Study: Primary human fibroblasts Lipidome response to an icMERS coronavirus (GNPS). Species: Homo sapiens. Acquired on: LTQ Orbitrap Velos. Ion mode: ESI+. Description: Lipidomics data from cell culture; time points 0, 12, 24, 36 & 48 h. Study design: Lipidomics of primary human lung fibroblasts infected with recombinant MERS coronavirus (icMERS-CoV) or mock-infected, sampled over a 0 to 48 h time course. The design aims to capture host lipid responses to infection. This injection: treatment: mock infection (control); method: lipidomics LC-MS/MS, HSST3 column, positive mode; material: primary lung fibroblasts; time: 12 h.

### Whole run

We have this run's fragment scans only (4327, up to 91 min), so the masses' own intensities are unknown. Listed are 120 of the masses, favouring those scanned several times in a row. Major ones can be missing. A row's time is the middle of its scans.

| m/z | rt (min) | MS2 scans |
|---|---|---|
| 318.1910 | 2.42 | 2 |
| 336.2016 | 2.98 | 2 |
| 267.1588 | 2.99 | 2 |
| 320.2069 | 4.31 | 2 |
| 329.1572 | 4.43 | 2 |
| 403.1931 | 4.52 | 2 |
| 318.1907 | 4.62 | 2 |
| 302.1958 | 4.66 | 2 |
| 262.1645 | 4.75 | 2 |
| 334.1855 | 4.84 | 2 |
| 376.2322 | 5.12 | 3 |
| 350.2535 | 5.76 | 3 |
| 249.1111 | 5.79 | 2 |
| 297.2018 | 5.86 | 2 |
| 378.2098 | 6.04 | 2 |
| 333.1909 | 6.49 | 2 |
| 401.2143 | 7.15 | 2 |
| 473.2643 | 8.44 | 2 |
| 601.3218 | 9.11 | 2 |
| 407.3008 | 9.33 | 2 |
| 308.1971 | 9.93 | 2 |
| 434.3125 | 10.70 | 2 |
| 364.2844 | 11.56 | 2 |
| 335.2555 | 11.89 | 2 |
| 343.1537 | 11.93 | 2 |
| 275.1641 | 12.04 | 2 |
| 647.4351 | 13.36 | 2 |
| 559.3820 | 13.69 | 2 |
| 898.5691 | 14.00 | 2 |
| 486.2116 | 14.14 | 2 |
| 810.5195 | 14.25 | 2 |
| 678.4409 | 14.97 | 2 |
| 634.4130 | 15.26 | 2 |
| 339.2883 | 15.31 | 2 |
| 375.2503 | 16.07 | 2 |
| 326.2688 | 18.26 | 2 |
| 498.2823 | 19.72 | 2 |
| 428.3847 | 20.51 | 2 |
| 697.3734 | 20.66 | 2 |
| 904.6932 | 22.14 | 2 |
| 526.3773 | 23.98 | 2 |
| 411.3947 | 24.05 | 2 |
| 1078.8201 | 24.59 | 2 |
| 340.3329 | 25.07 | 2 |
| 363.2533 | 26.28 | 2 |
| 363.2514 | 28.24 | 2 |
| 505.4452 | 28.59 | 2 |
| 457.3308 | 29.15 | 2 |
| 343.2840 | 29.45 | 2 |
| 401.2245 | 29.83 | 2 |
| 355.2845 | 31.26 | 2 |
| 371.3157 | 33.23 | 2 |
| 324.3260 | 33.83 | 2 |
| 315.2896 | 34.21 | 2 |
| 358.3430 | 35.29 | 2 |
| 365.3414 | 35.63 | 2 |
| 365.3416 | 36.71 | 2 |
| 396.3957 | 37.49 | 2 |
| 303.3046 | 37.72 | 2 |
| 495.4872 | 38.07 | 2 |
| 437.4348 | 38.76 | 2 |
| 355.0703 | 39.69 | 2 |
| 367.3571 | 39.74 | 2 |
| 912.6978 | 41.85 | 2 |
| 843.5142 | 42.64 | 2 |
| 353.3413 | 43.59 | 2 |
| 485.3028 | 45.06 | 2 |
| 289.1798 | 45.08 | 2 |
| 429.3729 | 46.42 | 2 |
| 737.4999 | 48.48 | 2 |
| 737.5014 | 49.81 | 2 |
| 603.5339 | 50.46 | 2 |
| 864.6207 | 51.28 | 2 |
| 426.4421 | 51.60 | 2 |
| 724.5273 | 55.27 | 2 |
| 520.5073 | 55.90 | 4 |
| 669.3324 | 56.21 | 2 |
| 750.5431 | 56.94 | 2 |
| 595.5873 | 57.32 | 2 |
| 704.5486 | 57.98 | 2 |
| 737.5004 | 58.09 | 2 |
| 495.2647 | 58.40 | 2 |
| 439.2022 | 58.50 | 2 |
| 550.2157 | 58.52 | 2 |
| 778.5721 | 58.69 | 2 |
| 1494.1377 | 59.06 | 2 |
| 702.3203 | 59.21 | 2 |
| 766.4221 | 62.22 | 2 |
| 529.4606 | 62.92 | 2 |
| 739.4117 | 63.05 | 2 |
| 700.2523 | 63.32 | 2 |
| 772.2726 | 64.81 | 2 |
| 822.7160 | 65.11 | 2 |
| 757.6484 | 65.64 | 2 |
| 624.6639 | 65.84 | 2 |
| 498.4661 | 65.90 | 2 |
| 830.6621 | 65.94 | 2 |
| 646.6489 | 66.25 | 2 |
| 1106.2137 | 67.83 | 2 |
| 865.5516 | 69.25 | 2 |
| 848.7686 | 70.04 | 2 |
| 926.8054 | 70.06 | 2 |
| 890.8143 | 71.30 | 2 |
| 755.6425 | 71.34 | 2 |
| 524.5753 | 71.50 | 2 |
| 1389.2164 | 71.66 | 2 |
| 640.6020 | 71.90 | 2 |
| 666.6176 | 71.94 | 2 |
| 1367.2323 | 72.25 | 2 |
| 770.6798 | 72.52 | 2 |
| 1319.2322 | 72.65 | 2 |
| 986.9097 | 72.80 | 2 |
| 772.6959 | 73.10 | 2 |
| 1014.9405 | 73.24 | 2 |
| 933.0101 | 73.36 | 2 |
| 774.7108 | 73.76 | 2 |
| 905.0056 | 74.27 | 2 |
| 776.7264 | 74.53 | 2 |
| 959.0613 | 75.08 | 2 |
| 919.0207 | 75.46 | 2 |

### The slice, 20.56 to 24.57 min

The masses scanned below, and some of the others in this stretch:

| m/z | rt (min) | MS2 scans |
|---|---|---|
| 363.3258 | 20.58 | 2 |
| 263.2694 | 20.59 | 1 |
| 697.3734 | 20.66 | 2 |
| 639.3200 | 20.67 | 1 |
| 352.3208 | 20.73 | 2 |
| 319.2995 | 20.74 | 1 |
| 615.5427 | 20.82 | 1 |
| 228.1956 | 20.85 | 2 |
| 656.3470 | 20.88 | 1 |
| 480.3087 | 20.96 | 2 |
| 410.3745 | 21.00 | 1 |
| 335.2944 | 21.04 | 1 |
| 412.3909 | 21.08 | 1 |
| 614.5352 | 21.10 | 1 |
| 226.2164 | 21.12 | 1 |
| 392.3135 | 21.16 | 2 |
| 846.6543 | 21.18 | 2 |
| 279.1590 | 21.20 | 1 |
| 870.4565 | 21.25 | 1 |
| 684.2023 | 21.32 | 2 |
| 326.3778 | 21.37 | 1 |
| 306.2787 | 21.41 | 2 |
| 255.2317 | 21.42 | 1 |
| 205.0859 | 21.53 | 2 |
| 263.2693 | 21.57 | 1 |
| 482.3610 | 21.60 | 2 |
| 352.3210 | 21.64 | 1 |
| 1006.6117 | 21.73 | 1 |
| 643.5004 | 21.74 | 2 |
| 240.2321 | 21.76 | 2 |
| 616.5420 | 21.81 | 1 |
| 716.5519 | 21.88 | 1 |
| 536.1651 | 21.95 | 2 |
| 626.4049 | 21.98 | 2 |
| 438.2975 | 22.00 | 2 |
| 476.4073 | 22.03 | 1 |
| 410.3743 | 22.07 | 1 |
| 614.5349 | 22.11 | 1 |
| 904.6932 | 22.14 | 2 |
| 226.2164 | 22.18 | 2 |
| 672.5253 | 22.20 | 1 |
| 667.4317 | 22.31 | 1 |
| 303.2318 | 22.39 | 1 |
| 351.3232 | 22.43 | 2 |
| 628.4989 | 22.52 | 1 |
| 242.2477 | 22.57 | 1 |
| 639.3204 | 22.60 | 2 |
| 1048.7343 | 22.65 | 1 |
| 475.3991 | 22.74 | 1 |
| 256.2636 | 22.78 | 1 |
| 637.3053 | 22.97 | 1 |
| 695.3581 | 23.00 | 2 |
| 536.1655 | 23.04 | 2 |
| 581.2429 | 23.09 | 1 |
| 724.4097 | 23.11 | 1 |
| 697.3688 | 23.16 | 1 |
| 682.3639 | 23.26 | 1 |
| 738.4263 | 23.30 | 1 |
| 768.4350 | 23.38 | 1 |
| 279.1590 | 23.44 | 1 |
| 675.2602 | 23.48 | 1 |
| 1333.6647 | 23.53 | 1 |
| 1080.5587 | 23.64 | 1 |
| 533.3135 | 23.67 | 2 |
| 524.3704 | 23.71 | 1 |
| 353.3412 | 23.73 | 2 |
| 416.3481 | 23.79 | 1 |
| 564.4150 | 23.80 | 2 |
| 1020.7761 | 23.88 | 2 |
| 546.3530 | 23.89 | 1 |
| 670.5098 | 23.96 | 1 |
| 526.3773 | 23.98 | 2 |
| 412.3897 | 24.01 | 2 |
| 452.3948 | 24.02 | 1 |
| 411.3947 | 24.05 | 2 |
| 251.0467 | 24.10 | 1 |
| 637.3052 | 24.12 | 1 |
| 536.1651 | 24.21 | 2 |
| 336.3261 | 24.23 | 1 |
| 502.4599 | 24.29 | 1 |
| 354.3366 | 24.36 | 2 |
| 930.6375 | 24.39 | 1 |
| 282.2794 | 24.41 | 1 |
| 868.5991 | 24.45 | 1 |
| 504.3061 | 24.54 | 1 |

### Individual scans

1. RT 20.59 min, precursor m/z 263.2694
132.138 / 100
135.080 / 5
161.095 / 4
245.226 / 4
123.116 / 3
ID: Tentative composition C14H35N2O2+.
Annotated peaks:
m/z 132.138 C7H18NO+

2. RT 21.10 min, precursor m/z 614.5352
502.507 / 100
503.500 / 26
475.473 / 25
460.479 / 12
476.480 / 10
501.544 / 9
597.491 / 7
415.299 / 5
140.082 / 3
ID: Reads as inorganic or metal-containing ion.

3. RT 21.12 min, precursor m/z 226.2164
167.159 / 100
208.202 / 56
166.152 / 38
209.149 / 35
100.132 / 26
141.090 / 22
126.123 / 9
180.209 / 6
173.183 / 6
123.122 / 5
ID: Tentative composition C14H28NO+. Some main peaks are unassigned, so the spectrum may be mixed.

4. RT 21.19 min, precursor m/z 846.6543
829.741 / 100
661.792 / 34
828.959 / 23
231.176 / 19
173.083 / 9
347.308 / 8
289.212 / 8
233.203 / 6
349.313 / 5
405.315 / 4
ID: Tentative composition C43H92NO14+. This scan alone may not settle the call. Some main peaks are unassigned, so the spectrum may be mixed.

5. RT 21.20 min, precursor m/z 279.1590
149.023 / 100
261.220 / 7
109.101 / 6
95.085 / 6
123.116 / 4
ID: Likely formula C16H22O4 ([M+H]+, ion C16H23O4+). Likely class: Benzene and substituted derivatives.
Annotated peaks:
m/z 95.085 C7H11+
m/z 109.101 C8H13+
m/z 123.116 C9H15+
m/z 149.023 C8H5O3+

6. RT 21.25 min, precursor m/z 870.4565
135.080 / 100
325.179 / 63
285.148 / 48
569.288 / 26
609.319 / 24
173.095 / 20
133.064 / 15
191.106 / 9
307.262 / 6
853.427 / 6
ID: Likely formula C54H60O9 ([M+NH4]+, ion C54H64NO9+). Likely class: Benzene and substituted derivatives.
Annotated peaks:
m/z 133.064 C9H9O+
m/z 135.080 C9H11O+
m/z 173.095 C12H13O+
m/z 191.106 C12H15O2+
m/z 285.148 C18H21O3+
m/z 307.262 C20H35O2+
m/z 325.179 C21H25O3+
m/z 569.288 C36H41O6+
m/z 609.319 C39H45O6+
m/z 853.427 C54H61O9+
Candidates for C54H60O9 [M+NH4]+, with the chance of each:
CC1(C)c2ccc(cc2)OCC(O)COc2ccc(cc2)C(C)(C)c2ccc(cc2)OCC(O)COc2ccc(cc2)C(C)(C)c2ccc(cc2)OCC(O)COc2ccc1cc2: 0.16
CC(C)(c1ccc(O)cc1)c1ccc(OCC(O)COc2ccc(C(C)(C)c3ccc(OCC(O)COc4ccc(C(C)(C)c5ccc(OCC6CO6)cc5)cc4)cc3)cc2)cc1 (in silico): 0.06
C=C(C)c1ccccc1OCC(O)COc1ccc(C(C)(C)c2ccc(OCC(O)COc3ccc(C(C)(C)c4ccc(OCC(O)COc5ccccc5)cc4)cc3)cc2)cc1 (in silico): 0.03
none of these: 0.75

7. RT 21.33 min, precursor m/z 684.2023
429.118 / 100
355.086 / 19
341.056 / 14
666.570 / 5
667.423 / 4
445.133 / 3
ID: Reads as siloxane background ion. This scan alone may not settle the call.

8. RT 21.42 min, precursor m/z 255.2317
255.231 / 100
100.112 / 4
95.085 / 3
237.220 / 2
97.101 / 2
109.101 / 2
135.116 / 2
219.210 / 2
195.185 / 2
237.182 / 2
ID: Ion formula C16H31O2+; adduct and structure open.
Annotated peaks:
m/z 95.085 C7H11+
m/z 97.101 C7H13+
m/z 109.101 C8H13+
m/z 135.116 C10H15+
m/z 219.210 C16H27+
m/z 237.220 C16H29O+
m/z 255.231 C16H31O2+ precursor

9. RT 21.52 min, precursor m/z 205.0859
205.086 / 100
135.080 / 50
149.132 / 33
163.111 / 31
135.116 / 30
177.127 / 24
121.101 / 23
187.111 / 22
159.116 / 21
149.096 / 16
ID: Ion formula C12H13O3+; adduct and structure open.

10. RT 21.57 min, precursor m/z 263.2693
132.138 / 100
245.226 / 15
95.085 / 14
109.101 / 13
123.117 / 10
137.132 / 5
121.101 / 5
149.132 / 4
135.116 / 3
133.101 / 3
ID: Tentative composition C14H35N2O2+. This scan alone may not settle the call.
Annotated peaks:
m/z 95.085 C7H11+
m/z 109.101 C8H13+
m/z 121.101 C9H13+
m/z 123.117 C9H15+
m/z 132.138 C7H18NO+
m/z 137.132 C10H17+

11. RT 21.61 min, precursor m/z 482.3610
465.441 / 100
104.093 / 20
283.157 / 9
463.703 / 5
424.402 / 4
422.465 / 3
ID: Ion formula C24H53NO6P+; adduct and structure open. This scan alone may not settle the call. Some main peaks are unassigned, so the spectrum may be mixed.

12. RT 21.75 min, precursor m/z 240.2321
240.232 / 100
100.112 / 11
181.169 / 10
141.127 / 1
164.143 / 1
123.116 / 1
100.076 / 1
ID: Tentative composition C15H30NO+.
Annotated peaks:
m/z 100.076 C5H10NO+
m/z 100.112 C6H14N+
m/z 123.116 C9H15+
m/z 141.127 C9H17O+
m/z 240.232 C15H30NO+ precursor

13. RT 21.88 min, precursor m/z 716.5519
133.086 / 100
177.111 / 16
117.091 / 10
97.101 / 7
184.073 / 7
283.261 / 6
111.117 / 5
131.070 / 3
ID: Tentatively CCCCCCCCCCCCCCOCCOCCOCCOCCOCCOCCOCCOCCOCCOCCOCCO or a related isomer (C36H74O12, [M+NH4]+). Likely class: Organooxygen compounds.
Annotated peaks:
m/z 97.101 C7H13+
m/z 111.117 C8H15+
m/z 117.091 C6H13O2+
m/z 133.086 C6H13O3+
m/z 177.111 C8H17O4+
m/z 283.261 C18H35O2+
Candidates for C36H74O12 [M+NH4]+, with the chance of each:
CCCCCCCCCCCCCCOCCOCCOCCOCCOCCOCCOCCOCCOCCOCCOCCO: 0.44
none of these: 0.56

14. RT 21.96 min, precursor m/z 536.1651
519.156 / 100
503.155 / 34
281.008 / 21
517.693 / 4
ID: Reads as siloxane background ion. This scan alone may not settle the call.

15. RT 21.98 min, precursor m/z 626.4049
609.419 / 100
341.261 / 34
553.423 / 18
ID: Ion formula C37H56NO7+; adduct and structure open. This scan alone may not settle the call. Some main peaks are unassigned, so the spectrum may be mixed.

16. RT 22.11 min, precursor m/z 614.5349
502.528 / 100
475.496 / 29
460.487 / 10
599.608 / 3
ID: Tentative composition C36H72NO6+.

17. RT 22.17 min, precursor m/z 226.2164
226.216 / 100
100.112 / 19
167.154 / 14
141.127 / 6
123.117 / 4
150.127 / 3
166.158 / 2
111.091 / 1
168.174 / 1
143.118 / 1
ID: Tentative composition C14H28NO+. This spectrum alone may not be enough to confirm it.
Annotated peaks:
m/z 100.112 C6H14N+
m/z 123.117 C9H15+
m/z 141.127 C9H17O+
m/z 166.158 C11H20N+
m/z 168.174 C11H22N+
m/z 226.216 C14H28NO+ precursor

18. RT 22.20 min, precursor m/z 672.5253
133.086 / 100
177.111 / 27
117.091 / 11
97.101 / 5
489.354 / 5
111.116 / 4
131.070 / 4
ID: Tentatively CCCCCCCCCCCCCCOCCOCCOCCOCCOCCOCCOCCOCCOCCOCCO or a related isomer (C34H70O11, [M+NH4]+). Likely class: Organooxygen compounds.
Annotated peaks:
m/z 97.101 C7H13+
m/z 111.116 C8H15+
m/z 117.091 C6H13O2+
m/z 133.086 C6H13O3+
m/z 177.111 C8H17O4+
Candidates for C34H70O11 [M+NH4]+, with the chance of each:
CCCCCCCCCCCCCCOCCOCCOCCOCCOCCOCCOCCOCCOCCOCCO: 0.32
none of these: 0.68

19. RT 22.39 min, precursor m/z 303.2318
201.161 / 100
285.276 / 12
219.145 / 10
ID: Tentative composition C20H31O2+. Some main peaks are unassigned, so the spectrum may be mixed.

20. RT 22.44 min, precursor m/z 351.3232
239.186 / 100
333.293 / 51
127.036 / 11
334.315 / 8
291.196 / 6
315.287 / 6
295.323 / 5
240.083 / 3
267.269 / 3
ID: Tentative composition C19H39N6+. This scan alone may not settle the call. Some main peaks are unassigned, so the spectrum may be mixed.

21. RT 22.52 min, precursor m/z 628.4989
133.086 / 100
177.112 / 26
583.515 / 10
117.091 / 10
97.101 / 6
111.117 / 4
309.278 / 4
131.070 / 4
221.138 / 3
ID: Likely formula C32H66O10 ([M+NH4]+, ion C32H70NO10+). Likely class: Organooxygen compounds.
Annotated peaks:
m/z 97.101 C7H13+
m/z 111.117 C8H15+
m/z 117.091 C6H13O2+
m/z 133.086 C6H13O3+
m/z 177.112 C8H17O4+
m/z 309.278 C20H37O2+

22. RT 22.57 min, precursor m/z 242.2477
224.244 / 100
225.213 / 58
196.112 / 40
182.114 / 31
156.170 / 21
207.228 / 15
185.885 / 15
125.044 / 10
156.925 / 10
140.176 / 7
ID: Tentative composition C15H32NO+. This scan alone may not settle the call. Some main peaks are unassigned, so the spectrum may be mixed.

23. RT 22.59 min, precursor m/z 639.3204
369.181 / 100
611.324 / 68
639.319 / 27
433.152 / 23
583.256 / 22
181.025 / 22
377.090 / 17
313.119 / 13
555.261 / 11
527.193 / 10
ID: Losses from the precursor: CO to 611.324, C4H8 to 583.256.

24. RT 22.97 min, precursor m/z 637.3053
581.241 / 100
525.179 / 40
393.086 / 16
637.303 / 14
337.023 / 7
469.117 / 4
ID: Tentative composition C33H51O8P2+. Another ion of the same compound would help confirm this.
Annotated peaks:
m/z 393.086 C15H23O8P2+
m/z 469.117 C21H27O8P2+
m/z 525.179 C25H35O8P2+
m/z 581.241 C29H43O8P2+
m/z 637.303 C33H51O8P2+ precursor

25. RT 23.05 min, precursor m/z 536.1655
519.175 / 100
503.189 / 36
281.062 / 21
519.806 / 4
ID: Reads as siloxane background ion. This scan alone may not settle the call.

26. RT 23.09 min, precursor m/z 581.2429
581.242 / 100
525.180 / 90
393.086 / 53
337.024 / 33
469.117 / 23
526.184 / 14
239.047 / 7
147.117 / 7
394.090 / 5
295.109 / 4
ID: Losses from the precursor: C4H8 to 525.180. Small ions: 147.117 C11H15+.

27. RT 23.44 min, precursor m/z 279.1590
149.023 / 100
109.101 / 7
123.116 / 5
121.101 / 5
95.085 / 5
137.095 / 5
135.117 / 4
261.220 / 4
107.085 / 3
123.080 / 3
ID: Likely formula C16H22O4 ([M+H]+, ion C16H23O4+). Likely class: Benzene and substituted derivatives.
Annotated peaks:
m/z 95.085 C7H11+
m/z 109.101 C8H13+
m/z 121.101 C9H13+
m/z 123.116 C9H15+
m/z 135.117 C10H15+
m/z 137.095 C9H13O+
m/z 149.023 C8H5O3+

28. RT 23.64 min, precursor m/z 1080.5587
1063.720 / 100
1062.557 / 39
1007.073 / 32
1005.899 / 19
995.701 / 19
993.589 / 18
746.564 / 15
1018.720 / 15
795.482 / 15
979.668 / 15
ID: Tentative composition C51H86NO23+.

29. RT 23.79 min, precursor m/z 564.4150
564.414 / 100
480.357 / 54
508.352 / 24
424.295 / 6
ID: Tentative composition C35H54N3O3+.
Annotated peaks:
m/z 424.295 C26H38N3O2+
m/z 480.357 C30H46N3O2+
m/z 508.352 C31H46N3O3+
m/z 564.414 C35H54N3O3+ precursor

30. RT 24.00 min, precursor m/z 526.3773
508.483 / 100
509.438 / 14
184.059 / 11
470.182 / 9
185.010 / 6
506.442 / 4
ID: Tentative composition C26H55NO7P+. What was isolated is the M+2 isotope of that ion.

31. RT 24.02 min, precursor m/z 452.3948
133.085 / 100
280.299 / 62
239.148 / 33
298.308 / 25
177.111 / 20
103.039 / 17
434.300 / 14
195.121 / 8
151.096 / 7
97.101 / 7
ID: Tentatively CCCCCCCCCCCCCCOCCOCCOCCOCCOCCO or a related isomer (C24H50O6, [M+NH4]+). Likely class: Organooxygen compounds.
Annotated peaks:
m/z 97.101 C7H13+
m/z 103.039 C4H7O3+
m/z 151.096 C6H15O4+
m/z 195.121 C8H19O5+
m/z 239.148 C10H23O6+

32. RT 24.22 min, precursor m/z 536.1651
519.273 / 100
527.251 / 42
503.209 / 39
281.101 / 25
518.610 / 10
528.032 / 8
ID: Reads as siloxane background ion. This scan alone may not settle the call.

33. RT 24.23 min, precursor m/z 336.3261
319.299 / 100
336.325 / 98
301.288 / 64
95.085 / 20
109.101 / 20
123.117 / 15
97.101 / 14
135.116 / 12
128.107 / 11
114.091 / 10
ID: A weak lead: FA 22:2 amide, C22H41NO, [M+H]+.
Annotated peaks:
m/z 95.085 C7H11+
m/z 97.101 C7H13+
m/z 109.101 C8H13+
m/z 114.091 C6H12NO+
m/z 123.117 C9H15+
m/z 128.107 C7H14NO+
m/z 135.116 C10H15+
m/z 301.288 C22H37+
m/z 319.299 C22H39O+
m/z 336.325 C22H42NO+ precursor

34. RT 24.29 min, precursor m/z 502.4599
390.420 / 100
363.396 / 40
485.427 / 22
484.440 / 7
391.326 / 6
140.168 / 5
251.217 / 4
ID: Candidate ion formulas, none certain: C33H60NO2+, score 0.44.

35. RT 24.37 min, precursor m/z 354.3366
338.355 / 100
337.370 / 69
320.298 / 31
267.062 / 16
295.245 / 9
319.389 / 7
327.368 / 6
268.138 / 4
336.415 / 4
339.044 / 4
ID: Tentative composition C22H44NO2+. This scan alone may not settle the call. Some main peaks are unassigned, so the spectrum may be mixed.

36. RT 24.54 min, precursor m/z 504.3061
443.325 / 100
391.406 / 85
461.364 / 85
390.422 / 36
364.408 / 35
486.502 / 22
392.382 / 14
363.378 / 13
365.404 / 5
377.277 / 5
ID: Tentative composition C23H48NNaO7P+. This scan alone may not settle the call.

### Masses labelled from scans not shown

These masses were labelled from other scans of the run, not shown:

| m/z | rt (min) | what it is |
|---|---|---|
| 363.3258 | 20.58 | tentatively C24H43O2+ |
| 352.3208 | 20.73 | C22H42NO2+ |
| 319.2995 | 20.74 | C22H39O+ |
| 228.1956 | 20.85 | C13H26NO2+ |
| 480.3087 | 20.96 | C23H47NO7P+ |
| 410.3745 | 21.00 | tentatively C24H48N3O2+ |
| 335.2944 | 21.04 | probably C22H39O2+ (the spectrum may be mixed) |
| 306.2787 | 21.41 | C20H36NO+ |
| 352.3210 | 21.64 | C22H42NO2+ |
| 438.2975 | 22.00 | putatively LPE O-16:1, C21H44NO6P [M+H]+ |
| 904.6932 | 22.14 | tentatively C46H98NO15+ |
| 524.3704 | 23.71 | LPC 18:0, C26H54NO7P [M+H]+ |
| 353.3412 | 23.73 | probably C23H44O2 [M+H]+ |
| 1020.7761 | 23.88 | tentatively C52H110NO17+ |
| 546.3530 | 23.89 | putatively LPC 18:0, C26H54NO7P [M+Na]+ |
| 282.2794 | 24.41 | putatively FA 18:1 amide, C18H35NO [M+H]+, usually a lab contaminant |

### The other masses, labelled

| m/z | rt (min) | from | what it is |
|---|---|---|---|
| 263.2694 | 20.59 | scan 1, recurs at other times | tentatively C14H35N2O2+ (perhaps background, or a peak's tail) |
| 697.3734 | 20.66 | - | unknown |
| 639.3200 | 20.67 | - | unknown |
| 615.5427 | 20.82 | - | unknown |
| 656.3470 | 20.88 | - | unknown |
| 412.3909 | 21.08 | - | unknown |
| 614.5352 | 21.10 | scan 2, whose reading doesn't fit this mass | unknown |
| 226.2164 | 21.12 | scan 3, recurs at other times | tentatively C14H28NO+ (the spectrum may be mixed) (perhaps background, or a peak's tail) |
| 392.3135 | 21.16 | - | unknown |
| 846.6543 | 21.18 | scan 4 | tentatively C43H92NO14+ (the spectrum may be mixed) |
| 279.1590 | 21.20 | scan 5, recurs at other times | probably C16H22O4 [M+H]+ (perhaps background, or a peak's tail) |
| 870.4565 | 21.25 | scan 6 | probably C54H60O9 [M+NH4]+ |
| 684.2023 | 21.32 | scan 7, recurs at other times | probably a siloxane background ion (perhaps background, or a peak's tail) |
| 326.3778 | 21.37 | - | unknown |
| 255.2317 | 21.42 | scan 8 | C16H31O2+ |
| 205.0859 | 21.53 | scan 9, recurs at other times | probably C12H13O3+ (perhaps background, or a peak's tail) |
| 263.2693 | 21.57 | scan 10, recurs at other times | tentatively C14H35N2O2+ (perhaps background, or a peak's tail) |
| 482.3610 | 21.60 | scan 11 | probably C24H53NO6P+ (the spectrum may be mixed) |
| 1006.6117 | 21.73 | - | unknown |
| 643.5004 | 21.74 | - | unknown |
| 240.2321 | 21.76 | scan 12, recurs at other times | tentatively C15H30NO+ (perhaps background, or a peak's tail) |
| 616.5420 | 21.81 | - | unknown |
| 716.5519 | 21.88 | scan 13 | tentatively CCCCCCCCCCCCCCOCCOCCOCCOCCOCCOCCOCCOCCOCCOCCOCCO or an isomer, C36H74O12 [M+NH4]+, usually a lab contaminant |
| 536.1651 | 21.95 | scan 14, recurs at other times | probably a siloxane background ion (perhaps background, or a peak's tail) |
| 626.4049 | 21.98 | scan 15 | probably C37H56NO7+ (the spectrum may be mixed) |
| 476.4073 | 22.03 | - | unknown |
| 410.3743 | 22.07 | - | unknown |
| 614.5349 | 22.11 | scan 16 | tentatively C36H72NO6+ |
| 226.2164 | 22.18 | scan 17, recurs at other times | tentatively C14H28NO+ (perhaps background, or a peak's tail) |
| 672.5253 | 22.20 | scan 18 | tentatively CCCCCCCCCCCCCCOCCOCCOCCOCCOCCOCCOCCOCCOCCOCCO or an isomer, C34H70O11 [M+NH4]+, usually a lab contaminant |
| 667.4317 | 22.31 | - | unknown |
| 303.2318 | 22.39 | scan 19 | tentatively C20H31O2+ (the spectrum may be mixed) |
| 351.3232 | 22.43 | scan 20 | tentatively C19H39N6+ (the spectrum may be mixed) |
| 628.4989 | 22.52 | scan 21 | probably C32H66O10 [M+NH4]+ |
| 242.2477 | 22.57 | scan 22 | tentatively C15H32NO+ (the spectrum may be mixed) |
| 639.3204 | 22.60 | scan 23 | unknown |
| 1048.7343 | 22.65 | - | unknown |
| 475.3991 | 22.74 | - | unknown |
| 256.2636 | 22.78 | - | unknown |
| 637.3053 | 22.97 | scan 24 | tentatively C33H51O8P2+ |
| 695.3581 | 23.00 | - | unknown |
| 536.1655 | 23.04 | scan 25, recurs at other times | probably a siloxane background ion (perhaps background, or a peak's tail) |
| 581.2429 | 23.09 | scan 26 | unknown |
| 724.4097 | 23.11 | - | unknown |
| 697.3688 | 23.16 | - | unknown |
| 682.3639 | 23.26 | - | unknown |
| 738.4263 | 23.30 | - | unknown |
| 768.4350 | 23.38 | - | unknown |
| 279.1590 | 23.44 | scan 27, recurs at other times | probably C16H22O4 [M+H]+ (perhaps background, or a peak's tail) |
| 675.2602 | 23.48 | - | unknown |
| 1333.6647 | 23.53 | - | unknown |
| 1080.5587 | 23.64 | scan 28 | tentatively C51H86NO23+ |
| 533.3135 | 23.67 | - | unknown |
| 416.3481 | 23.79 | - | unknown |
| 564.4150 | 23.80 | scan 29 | tentatively C35H54N3O3+ |
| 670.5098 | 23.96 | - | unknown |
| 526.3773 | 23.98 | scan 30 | perhaps an isotope peak of C26H55NO7P+ |
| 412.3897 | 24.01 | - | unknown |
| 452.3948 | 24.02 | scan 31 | tentatively CCCCCCCCCCCCCCOCCOCCOCCOCCOCCO or an isomer, C24H50O6 [M+NH4]+, usually a lab contaminant |
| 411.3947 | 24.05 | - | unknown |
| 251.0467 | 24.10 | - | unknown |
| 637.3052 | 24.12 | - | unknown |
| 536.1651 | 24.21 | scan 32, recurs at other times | probably a siloxane background ion (perhaps background, or a peak's tail) |
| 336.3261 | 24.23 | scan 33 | tentatively FA 22:2 amide, C22H41NO [M+H]+, usually a lab contaminant |
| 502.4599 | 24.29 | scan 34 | unknown |
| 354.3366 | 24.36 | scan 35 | tentatively C22H44NO2+ (the spectrum may be mixed) |
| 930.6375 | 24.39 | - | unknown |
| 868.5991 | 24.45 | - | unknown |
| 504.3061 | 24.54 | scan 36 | tentatively C23H48NNaO7P+ |